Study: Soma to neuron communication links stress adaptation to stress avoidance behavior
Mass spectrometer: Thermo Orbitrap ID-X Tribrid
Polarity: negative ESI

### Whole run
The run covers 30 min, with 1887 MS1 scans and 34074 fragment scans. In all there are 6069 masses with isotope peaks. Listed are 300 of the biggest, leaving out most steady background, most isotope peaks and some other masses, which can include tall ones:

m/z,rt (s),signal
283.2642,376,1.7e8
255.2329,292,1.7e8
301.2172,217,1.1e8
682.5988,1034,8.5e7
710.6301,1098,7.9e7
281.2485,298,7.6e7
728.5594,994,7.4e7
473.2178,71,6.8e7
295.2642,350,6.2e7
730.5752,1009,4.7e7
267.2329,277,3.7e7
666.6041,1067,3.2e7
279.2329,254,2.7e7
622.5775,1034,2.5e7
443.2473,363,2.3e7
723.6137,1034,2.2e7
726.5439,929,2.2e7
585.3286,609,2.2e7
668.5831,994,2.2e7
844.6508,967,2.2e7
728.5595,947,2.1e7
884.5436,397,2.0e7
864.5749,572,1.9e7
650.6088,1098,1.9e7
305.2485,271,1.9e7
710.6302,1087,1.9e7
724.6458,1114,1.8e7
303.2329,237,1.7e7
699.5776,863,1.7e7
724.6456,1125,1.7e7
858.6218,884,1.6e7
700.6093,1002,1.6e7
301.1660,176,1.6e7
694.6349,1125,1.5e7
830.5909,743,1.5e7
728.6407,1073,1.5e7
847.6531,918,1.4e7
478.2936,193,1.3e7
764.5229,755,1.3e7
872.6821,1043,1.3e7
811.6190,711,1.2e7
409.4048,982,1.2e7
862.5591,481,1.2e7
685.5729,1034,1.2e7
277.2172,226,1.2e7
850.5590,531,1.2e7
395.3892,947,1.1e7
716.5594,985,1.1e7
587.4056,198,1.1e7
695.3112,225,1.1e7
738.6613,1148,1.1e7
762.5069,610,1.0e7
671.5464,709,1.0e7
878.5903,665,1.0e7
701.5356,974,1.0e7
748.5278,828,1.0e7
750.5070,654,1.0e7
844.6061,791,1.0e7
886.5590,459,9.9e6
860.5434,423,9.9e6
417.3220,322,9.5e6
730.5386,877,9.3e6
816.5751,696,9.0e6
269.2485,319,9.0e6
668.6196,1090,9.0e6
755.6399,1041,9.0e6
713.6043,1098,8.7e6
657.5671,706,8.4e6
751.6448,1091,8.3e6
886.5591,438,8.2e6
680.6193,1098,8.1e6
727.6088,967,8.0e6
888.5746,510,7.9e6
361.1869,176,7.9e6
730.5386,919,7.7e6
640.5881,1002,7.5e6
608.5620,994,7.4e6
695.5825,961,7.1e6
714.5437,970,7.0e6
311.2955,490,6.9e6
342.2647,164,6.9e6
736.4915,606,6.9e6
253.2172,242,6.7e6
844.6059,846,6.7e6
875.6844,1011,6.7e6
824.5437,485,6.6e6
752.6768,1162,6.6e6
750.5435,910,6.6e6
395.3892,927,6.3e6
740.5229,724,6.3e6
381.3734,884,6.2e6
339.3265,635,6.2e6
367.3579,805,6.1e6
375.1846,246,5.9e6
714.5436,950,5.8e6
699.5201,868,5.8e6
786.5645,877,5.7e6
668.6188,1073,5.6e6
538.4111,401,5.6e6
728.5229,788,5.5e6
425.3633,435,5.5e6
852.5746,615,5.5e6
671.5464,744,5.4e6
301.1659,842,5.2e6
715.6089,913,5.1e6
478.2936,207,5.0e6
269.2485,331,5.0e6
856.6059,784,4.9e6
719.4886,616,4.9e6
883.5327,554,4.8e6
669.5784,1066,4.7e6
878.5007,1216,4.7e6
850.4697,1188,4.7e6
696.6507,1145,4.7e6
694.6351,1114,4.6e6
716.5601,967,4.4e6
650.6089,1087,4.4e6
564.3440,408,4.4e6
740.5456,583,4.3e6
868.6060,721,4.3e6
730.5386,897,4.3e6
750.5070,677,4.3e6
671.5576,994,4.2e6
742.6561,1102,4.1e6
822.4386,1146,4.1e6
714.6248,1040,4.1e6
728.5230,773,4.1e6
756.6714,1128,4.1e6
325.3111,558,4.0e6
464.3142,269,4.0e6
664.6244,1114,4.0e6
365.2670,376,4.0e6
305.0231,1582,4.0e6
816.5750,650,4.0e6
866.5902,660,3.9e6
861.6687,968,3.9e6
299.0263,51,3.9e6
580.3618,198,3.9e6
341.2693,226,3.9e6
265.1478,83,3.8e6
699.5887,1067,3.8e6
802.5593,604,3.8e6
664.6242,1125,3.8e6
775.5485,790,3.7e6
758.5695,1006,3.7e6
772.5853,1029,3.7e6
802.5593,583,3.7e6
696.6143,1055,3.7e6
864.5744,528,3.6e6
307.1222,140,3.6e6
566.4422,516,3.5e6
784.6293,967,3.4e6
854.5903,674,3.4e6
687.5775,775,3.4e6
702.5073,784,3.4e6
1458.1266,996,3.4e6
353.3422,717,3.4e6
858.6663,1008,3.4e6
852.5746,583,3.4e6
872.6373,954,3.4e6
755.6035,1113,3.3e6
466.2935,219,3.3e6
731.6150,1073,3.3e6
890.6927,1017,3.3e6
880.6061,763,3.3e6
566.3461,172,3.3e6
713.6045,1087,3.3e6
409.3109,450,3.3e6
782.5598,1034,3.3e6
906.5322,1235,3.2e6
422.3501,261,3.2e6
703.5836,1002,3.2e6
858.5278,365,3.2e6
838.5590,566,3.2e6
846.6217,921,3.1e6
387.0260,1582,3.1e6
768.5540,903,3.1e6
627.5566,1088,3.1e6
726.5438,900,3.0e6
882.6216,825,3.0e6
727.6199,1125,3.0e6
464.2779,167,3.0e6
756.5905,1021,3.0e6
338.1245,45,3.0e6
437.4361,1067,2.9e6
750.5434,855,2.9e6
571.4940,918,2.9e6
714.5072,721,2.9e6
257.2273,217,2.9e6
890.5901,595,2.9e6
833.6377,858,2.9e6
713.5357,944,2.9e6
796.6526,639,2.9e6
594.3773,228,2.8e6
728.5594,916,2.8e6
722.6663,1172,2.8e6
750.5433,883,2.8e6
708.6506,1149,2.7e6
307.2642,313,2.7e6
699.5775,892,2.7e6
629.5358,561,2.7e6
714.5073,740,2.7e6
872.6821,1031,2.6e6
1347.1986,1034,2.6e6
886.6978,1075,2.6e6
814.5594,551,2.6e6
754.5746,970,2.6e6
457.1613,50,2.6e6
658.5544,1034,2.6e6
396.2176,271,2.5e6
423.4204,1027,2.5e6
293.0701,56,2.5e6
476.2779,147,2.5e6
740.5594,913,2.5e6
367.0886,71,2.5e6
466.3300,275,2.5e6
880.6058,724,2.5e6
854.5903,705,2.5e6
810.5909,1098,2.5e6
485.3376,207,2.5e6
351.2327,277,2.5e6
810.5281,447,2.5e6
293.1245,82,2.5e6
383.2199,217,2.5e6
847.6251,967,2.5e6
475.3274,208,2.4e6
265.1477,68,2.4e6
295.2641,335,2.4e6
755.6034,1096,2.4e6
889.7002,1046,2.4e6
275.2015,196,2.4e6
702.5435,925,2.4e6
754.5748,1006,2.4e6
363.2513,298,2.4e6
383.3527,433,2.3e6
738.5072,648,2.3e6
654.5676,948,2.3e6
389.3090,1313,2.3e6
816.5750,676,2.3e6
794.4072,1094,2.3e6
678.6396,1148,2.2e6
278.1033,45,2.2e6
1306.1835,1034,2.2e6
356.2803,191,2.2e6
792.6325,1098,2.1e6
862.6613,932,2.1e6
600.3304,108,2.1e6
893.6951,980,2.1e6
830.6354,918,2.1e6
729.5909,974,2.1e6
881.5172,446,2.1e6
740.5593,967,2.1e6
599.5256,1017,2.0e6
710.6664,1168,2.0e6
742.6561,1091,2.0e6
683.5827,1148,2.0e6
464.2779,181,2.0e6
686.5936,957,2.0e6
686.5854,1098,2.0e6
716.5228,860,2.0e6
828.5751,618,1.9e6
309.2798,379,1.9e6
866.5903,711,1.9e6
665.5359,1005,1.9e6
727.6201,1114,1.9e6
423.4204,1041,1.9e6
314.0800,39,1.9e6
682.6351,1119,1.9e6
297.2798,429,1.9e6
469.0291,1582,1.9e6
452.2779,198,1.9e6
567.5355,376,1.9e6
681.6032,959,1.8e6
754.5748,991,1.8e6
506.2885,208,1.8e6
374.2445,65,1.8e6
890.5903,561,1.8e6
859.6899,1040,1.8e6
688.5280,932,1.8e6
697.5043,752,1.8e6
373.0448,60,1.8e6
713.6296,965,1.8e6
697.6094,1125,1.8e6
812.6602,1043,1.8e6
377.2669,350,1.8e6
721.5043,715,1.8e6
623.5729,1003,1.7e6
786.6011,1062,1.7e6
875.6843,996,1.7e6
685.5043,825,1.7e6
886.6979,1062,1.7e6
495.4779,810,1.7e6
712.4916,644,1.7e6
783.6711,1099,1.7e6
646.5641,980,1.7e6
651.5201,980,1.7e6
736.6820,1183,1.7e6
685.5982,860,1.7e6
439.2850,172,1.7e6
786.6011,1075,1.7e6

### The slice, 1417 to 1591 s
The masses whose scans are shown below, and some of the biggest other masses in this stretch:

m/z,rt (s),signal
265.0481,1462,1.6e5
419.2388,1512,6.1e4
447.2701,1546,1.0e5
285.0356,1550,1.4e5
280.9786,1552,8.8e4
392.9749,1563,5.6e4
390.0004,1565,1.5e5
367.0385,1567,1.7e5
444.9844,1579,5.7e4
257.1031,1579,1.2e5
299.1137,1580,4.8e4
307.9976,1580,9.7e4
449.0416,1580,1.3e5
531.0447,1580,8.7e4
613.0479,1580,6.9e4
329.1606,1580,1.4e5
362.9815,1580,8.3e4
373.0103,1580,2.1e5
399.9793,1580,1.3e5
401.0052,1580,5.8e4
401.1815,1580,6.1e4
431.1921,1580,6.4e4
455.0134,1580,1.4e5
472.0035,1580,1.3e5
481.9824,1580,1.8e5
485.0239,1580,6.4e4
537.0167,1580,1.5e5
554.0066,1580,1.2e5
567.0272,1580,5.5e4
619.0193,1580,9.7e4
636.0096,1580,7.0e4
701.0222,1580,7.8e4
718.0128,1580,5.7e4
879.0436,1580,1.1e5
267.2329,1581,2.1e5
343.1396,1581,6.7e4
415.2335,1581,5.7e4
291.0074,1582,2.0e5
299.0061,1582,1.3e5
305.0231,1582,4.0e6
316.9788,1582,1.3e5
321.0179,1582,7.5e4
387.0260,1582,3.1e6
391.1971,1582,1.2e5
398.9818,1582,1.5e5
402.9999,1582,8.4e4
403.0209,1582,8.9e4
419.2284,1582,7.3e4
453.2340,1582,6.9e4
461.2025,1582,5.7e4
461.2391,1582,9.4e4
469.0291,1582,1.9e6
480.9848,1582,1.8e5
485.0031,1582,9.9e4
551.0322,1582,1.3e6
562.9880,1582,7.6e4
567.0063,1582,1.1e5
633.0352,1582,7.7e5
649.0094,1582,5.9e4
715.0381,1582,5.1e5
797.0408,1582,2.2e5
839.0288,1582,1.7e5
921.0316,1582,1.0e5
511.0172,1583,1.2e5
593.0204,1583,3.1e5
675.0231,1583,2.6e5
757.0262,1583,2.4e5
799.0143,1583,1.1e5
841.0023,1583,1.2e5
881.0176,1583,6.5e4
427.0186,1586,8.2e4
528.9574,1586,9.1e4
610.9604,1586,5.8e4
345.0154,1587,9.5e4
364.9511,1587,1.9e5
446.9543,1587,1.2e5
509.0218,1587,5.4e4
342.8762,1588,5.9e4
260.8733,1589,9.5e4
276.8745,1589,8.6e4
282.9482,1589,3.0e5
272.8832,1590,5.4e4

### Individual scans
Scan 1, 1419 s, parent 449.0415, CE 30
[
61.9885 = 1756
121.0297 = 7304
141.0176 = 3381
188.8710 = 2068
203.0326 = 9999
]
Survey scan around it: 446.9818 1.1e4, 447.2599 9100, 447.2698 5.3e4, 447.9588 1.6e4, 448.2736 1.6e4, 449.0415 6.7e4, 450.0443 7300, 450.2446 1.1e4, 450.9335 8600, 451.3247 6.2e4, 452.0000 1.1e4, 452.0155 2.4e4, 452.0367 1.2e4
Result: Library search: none. Tentative formulas, best first: C17H15N4O7P2-, score 0.18.

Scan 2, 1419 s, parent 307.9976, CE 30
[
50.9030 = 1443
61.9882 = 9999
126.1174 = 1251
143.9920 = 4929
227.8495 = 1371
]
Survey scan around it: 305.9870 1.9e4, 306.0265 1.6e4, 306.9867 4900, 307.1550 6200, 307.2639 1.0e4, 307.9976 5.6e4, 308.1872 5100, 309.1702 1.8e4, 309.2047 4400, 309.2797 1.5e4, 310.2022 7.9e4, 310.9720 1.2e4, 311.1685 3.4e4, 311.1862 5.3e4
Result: Probably not a sample metabolite as such: salt cluster ion, C6H9NO9Na3-.

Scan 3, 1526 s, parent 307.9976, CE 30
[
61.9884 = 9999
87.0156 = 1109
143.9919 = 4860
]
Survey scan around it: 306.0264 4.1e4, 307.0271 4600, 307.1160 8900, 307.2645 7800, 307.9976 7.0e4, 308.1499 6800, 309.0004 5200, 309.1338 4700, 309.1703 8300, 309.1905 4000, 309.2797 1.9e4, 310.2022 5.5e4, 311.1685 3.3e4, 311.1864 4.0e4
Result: Probably not a sample metabolite as such: salt cluster ion, C6H9NO9Na3-.

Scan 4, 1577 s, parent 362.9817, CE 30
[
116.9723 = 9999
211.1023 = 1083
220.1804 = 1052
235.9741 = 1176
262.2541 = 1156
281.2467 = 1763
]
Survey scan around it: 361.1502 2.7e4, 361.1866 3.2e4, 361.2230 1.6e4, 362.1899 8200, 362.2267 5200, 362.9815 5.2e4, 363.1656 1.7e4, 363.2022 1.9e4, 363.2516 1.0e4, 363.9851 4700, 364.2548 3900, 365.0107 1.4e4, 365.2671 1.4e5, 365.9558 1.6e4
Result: Reads as inorganic or metal-containing ion. The spectrum may be mixed.

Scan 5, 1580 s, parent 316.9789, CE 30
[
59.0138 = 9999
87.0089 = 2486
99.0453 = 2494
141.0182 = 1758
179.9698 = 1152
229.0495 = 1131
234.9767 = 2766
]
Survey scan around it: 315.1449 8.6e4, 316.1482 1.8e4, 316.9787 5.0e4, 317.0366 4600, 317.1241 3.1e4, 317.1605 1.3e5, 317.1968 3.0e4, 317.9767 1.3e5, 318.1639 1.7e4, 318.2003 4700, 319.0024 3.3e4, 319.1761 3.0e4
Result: Probably not a sample metabolite as such: salt cluster ion, C2H11O9Na6-. The spectrum may be mixed.

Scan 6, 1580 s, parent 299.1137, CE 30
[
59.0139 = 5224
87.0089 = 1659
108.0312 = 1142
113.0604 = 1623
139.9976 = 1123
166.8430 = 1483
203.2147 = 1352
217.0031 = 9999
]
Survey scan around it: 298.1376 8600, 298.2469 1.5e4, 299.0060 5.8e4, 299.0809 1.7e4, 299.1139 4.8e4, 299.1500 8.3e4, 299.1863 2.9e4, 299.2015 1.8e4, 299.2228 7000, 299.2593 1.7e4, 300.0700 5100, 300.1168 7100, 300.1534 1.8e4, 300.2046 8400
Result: Ion formula probably C14H19O7-. Another ion of the same compound would help confirm this. The spectrum may be mixed.

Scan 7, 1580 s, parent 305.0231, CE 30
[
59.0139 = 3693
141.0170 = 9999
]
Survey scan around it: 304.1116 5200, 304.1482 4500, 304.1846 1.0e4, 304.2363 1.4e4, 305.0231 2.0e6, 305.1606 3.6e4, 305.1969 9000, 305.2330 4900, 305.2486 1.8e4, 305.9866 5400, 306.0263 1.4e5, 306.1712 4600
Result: Probably not a sample metabolite as such: salt cluster ion, C8H12O8Na3-.

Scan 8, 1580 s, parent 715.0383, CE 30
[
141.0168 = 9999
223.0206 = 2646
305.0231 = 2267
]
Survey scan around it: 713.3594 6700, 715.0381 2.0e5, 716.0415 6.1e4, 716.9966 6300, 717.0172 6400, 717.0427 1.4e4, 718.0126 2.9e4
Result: Probably not a sample metabolite as such: salt cluster ion, C18H27O18Na8-.

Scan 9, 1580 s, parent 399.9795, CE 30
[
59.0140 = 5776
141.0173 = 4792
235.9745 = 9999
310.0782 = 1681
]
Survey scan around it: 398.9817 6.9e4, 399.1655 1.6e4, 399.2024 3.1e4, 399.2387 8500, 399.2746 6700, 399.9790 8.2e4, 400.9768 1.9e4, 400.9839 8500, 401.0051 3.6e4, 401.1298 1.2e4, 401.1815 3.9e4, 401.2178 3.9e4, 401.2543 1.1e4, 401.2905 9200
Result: Probably not a sample metabolite as such: salt cluster ion, C8H14NO10PNa2K-.

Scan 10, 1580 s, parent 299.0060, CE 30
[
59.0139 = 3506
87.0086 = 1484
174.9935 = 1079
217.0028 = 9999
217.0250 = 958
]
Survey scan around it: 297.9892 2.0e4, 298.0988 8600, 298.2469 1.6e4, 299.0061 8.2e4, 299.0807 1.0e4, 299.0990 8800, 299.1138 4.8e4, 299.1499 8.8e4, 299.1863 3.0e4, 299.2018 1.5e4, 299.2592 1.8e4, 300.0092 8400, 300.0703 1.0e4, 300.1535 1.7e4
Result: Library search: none. Tentative formulas, best first: C9H4FN4O7-, score 0.17. The spectrum may be mixed.

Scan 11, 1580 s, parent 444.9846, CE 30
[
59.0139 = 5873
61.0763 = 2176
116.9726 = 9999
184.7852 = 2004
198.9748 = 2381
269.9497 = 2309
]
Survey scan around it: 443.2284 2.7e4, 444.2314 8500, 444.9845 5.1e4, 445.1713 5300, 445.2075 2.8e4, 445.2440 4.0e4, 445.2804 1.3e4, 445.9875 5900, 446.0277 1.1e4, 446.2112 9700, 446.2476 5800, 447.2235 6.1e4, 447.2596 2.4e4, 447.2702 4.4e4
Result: Reads as inorganic or metal-containing ion. The spectrum may be mixed.

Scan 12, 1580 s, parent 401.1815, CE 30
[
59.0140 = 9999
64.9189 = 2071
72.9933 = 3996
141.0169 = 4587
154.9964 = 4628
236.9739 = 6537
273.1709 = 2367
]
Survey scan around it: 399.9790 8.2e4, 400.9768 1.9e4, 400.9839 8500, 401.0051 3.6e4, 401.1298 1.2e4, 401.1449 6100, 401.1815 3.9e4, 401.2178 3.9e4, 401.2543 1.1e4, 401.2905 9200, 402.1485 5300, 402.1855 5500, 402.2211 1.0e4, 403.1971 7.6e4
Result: Ion formula probably C19H29O9-. A better scan would help confirm this. Some main peaks are unassigned, so the spectrum may be mixed. The spectrum may be mixed.

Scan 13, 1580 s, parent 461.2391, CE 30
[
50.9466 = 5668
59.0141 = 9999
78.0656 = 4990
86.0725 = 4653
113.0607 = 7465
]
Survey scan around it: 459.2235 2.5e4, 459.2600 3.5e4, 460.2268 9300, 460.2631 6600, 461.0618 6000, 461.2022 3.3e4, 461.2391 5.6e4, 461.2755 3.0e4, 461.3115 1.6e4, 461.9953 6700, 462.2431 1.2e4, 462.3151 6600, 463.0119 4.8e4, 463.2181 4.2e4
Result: Ion formula probably C22H37O10-. The spectrum may be mixed.
Peak assignments: 113.0607 = C6H9O2-; 59.0141 = C2H3O2-

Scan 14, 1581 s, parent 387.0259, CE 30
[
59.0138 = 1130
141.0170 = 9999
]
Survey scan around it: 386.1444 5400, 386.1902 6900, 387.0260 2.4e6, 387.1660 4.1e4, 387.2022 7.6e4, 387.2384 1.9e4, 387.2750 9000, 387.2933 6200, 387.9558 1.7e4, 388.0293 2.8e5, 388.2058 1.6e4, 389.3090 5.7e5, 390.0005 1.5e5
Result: Probably not a sample metabolite as such: salt cluster ion, C10H15O10Na4-.

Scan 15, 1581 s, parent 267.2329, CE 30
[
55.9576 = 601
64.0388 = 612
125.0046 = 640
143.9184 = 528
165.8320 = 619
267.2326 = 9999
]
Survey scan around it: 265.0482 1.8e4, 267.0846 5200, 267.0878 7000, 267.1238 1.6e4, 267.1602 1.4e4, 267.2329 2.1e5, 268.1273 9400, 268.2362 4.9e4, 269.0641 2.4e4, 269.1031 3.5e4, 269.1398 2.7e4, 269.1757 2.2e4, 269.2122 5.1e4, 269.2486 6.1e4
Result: Ion formula probably C17H31O2-. A better scan would help confirm this.

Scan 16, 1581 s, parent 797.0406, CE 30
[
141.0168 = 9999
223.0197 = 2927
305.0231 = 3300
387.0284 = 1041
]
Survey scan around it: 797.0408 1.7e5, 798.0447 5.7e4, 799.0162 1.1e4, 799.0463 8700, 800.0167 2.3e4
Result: Probably not a sample metabolite as such: salt cluster ion, C20H30O20Na9-.

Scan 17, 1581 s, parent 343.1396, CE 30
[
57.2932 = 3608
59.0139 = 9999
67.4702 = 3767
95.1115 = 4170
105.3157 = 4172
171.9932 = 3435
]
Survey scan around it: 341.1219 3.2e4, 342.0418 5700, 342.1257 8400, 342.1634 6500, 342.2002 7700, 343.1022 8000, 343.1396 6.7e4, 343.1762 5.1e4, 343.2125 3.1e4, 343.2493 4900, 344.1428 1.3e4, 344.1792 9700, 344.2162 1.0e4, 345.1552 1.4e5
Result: Ion formula probably C16H23O8-. A better scan would help confirm this. Some main peaks are unassigned, so the spectrum may be mixed. The spectrum may be mixed.

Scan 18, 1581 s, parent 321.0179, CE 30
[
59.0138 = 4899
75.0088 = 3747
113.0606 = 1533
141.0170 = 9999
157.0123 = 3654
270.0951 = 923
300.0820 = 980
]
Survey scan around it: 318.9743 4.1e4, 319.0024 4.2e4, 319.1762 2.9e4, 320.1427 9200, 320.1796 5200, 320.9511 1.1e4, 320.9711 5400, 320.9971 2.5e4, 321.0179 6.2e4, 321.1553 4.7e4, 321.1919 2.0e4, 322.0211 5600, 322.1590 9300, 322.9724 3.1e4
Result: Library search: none. Formula: undetermined. The spectrum may be mixed.

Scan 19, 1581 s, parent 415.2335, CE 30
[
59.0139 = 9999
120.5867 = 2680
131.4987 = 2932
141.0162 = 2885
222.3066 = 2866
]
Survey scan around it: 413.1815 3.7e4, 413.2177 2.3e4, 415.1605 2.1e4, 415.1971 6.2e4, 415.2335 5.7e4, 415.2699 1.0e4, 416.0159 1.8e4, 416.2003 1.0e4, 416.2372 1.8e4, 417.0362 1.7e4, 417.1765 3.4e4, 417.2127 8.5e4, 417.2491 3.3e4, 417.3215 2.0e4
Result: Ion formula C21H35O8-; adduct and structure open. A better scan would help confirm this. Some main peaks are unassigned, so the spectrum may be mixed. The spectrum may be mixed.

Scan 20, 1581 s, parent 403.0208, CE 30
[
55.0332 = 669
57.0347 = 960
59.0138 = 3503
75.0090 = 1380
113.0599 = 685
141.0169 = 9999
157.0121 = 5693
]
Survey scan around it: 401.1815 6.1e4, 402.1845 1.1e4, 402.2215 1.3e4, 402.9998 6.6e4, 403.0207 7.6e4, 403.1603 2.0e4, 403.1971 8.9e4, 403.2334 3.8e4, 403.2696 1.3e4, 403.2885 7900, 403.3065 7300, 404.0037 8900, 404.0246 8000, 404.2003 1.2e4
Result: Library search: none. Formula: undetermined. The spectrum may be mixed.

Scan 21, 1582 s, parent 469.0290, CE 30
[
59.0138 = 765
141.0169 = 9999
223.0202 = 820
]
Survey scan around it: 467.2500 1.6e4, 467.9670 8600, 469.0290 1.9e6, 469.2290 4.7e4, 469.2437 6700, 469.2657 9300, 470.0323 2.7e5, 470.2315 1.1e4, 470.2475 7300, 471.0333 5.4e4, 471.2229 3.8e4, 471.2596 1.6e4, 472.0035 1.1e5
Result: Probably not a sample metabolite as such: salt cluster ion, C12H18O12Na5-.

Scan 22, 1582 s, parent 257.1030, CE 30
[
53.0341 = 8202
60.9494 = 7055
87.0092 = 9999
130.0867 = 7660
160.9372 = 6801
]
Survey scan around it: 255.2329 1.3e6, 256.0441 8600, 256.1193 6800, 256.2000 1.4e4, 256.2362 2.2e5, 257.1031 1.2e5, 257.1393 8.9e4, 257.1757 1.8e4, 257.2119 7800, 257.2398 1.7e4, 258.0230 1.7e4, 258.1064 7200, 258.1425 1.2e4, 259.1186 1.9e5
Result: Ion formula probably C12H17O6-. A better scan would help confirm this. The spectrum may be mixed.

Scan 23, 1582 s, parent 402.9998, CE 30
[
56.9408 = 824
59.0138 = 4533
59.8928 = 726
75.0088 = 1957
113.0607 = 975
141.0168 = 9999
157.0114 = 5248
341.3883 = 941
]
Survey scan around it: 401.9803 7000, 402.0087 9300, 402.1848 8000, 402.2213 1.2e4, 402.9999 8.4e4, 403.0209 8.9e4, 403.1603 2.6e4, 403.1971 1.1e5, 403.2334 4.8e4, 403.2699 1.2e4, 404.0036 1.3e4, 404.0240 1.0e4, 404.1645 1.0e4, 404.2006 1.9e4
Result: Probably not a sample metabolite as such: salt cluster ion, C10H15O10Na3K-. The spectrum may be mixed.

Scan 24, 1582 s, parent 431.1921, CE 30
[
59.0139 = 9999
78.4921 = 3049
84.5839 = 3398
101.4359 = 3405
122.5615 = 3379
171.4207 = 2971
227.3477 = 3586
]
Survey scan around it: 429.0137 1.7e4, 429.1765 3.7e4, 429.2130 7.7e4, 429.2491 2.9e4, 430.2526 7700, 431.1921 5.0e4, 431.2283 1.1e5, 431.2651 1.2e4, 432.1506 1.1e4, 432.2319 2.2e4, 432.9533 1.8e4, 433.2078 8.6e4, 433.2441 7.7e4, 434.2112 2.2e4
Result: Ion formula probably C20H31O10-. A better scan would help confirm this. Some main peaks are unassigned, so the spectrum may be mixed. The spectrum may be mixed.

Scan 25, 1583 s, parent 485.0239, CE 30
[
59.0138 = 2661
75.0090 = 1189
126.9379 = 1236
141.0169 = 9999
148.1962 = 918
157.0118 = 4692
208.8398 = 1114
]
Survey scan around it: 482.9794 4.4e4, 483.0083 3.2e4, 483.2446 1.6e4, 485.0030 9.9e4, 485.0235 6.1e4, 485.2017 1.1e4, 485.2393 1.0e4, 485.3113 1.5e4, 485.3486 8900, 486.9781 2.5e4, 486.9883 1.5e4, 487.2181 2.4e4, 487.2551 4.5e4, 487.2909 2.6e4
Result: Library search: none. Formula: undetermined. The spectrum may be mixed.

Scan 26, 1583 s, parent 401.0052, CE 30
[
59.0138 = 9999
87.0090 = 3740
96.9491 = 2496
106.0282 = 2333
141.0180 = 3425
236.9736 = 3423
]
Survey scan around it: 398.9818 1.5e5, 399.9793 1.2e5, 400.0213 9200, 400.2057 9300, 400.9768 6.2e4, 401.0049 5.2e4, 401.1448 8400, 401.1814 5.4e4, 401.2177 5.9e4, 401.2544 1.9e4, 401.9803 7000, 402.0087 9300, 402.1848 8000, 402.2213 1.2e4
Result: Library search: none. Tentative formulas, best first: C12H11N4O8P2-, score 0.36. The spectrum may be mixed.

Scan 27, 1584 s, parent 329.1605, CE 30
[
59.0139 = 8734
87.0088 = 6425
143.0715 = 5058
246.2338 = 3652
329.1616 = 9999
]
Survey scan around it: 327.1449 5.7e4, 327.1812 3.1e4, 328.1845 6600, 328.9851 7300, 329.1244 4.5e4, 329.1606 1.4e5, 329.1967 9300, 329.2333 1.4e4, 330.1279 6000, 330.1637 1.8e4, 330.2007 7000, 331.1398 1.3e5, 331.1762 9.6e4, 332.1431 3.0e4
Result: Ion formula probably C16H25O7-. A better scan would help confirm this.
Peak assignments: 329.1616 = C16H25O7- precursor; 143.0715 = C7H11O3-; 87.0088 = C3H3O3-; 59.0139 = C2H3O2-

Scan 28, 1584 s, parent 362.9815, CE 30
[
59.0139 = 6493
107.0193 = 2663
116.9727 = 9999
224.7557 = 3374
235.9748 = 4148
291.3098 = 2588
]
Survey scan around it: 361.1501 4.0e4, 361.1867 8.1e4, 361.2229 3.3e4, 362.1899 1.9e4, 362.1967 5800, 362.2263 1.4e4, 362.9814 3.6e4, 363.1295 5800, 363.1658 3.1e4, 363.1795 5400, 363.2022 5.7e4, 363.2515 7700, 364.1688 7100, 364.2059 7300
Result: Reads as inorganic or metal-containing ion. The spectrum may be mixed.

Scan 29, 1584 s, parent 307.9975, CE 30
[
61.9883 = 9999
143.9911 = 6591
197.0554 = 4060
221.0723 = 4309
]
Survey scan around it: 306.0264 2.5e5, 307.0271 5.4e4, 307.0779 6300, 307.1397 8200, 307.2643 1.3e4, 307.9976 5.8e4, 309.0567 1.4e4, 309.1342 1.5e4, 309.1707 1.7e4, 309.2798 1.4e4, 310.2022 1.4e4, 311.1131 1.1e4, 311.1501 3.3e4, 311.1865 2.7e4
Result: Probably not a sample metabolite as such: salt cluster ion, C6H9NO9Na3-. A better scan would help confirm this.

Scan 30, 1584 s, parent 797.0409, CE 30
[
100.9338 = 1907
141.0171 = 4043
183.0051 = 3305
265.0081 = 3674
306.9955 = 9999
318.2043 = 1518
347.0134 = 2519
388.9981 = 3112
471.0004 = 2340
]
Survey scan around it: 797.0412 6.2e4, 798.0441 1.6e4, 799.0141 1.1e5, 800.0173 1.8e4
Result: Probably not a sample metabolite as such: salt cluster ion, C20H30O20Na9-. A better scan would help confirm this.

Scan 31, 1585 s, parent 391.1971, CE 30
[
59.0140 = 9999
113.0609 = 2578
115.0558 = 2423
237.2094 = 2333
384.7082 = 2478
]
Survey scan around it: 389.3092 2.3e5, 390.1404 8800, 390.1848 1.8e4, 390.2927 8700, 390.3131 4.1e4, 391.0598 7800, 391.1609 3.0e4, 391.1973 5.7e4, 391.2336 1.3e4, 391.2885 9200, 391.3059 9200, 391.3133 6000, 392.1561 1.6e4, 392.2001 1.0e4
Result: Ion formula probably C18H31O9-. The spectrum may be mixed.
Peak assignments: 115.0558 = C9H7-; 113.0609 = C6H9O2-; 59.0140 = C2H3O2-

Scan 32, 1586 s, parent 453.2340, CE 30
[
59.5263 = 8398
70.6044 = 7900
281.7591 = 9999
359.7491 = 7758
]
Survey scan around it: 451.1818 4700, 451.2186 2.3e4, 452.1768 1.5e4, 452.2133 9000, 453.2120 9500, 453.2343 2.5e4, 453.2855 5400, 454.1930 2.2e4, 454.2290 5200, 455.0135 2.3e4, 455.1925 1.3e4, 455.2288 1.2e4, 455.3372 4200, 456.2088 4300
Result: Ion formula probably C20H37O11-. Another ion of the same compound would help confirm this. Some main peaks are unassigned, so the spectrum may be mixed.

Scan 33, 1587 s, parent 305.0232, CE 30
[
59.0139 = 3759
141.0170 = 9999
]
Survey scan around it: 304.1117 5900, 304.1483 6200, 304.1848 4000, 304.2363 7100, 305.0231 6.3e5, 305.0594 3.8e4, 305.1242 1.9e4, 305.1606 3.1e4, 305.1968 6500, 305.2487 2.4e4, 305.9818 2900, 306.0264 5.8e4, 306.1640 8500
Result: Probably not a sample metabolite as such: salt cluster ion, C8H12O8Na3-.

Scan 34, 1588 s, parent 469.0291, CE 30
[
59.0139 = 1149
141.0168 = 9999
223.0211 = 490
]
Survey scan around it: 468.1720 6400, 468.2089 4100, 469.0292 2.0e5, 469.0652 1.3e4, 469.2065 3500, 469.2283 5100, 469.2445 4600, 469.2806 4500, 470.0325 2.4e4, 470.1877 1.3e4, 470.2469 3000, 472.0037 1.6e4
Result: Probably not a sample metabolite as such: salt cluster ion, C12H18O12Na5-.

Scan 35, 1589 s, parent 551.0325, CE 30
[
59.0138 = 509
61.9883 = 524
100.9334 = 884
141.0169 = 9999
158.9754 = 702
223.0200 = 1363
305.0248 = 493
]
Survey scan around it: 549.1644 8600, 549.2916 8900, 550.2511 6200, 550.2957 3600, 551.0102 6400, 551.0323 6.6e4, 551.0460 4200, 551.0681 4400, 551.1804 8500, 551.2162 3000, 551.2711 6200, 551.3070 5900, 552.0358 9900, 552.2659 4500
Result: Probably not a sample metabolite as such: salt cluster ion, C14H21O14Na6-.

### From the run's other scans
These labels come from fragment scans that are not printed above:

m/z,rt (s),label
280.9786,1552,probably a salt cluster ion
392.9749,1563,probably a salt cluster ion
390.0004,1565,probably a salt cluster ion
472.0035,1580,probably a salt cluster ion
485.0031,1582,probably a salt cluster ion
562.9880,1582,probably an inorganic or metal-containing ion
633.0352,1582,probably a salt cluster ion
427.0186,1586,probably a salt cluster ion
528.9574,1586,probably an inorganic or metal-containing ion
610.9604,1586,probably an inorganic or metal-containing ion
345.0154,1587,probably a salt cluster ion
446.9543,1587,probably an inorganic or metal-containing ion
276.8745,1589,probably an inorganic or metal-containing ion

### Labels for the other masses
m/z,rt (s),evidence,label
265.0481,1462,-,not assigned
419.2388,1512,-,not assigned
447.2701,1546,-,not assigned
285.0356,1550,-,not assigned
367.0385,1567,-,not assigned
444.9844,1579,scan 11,probably an inorganic or metal-containing ion
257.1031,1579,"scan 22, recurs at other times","tentatively C12H17O6- (the spectrum may be mixed) (perhaps background, or a peak's tail)"
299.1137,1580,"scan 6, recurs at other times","tentatively C14H19O7- (the spectrum may be mixed) (perhaps background, or a peak's tail)"
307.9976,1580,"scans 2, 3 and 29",probably a salt cluster ion
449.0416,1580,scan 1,not assigned
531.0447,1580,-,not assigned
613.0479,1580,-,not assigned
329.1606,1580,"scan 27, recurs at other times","tentatively C16H25O7- (perhaps background, or a peak's tail)"
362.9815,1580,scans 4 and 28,probably an inorganic or metal-containing ion
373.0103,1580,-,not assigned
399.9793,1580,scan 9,probably a salt cluster ion
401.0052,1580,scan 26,not assigned
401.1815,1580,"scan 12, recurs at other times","tentatively C19H29O9- (the spectrum may be mixed) (perhaps background, or a peak's tail)"
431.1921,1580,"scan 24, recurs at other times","tentatively C20H31O10- (the spectrum may be mixed) (perhaps background, or a peak's tail)"
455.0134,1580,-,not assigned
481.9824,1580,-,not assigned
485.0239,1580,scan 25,not assigned
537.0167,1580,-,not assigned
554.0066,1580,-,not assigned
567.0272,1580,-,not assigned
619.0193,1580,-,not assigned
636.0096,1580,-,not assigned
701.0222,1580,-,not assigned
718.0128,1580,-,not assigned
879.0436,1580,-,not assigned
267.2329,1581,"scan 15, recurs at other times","tentatively C17H31O2- (perhaps background, or a peak's tail)"
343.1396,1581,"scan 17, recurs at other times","tentatively C16H23O8- (the spectrum may be mixed) (perhaps background, or a peak's tail)"
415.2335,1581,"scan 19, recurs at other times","probably C21H35O8- (the spectrum may be mixed) (perhaps background, or a peak's tail)"
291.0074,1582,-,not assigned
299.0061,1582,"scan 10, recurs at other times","not assigned (perhaps background, or a peak's tail)"
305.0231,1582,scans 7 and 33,probably a salt cluster ion
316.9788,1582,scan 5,probably a salt cluster ion
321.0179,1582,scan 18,not assigned
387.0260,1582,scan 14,probably a salt cluster ion
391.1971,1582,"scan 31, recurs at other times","tentatively C18H31O9- (the spectrum may be mixed) (perhaps background, or a peak's tail)"
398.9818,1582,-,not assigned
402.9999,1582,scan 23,probably a salt cluster ion
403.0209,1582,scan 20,not assigned
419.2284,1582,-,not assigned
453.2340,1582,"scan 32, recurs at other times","tentatively C20H37O11- (the spectrum may be mixed) (perhaps background, or a peak's tail)"
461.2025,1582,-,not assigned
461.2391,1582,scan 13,tentatively C22H37O10- (the spectrum may be mixed)
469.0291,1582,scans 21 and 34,probably a salt cluster ion
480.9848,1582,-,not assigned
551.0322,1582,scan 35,probably a salt cluster ion
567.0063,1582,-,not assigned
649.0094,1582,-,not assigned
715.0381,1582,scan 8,probably a salt cluster ion
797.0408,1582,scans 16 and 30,probably a salt cluster ion
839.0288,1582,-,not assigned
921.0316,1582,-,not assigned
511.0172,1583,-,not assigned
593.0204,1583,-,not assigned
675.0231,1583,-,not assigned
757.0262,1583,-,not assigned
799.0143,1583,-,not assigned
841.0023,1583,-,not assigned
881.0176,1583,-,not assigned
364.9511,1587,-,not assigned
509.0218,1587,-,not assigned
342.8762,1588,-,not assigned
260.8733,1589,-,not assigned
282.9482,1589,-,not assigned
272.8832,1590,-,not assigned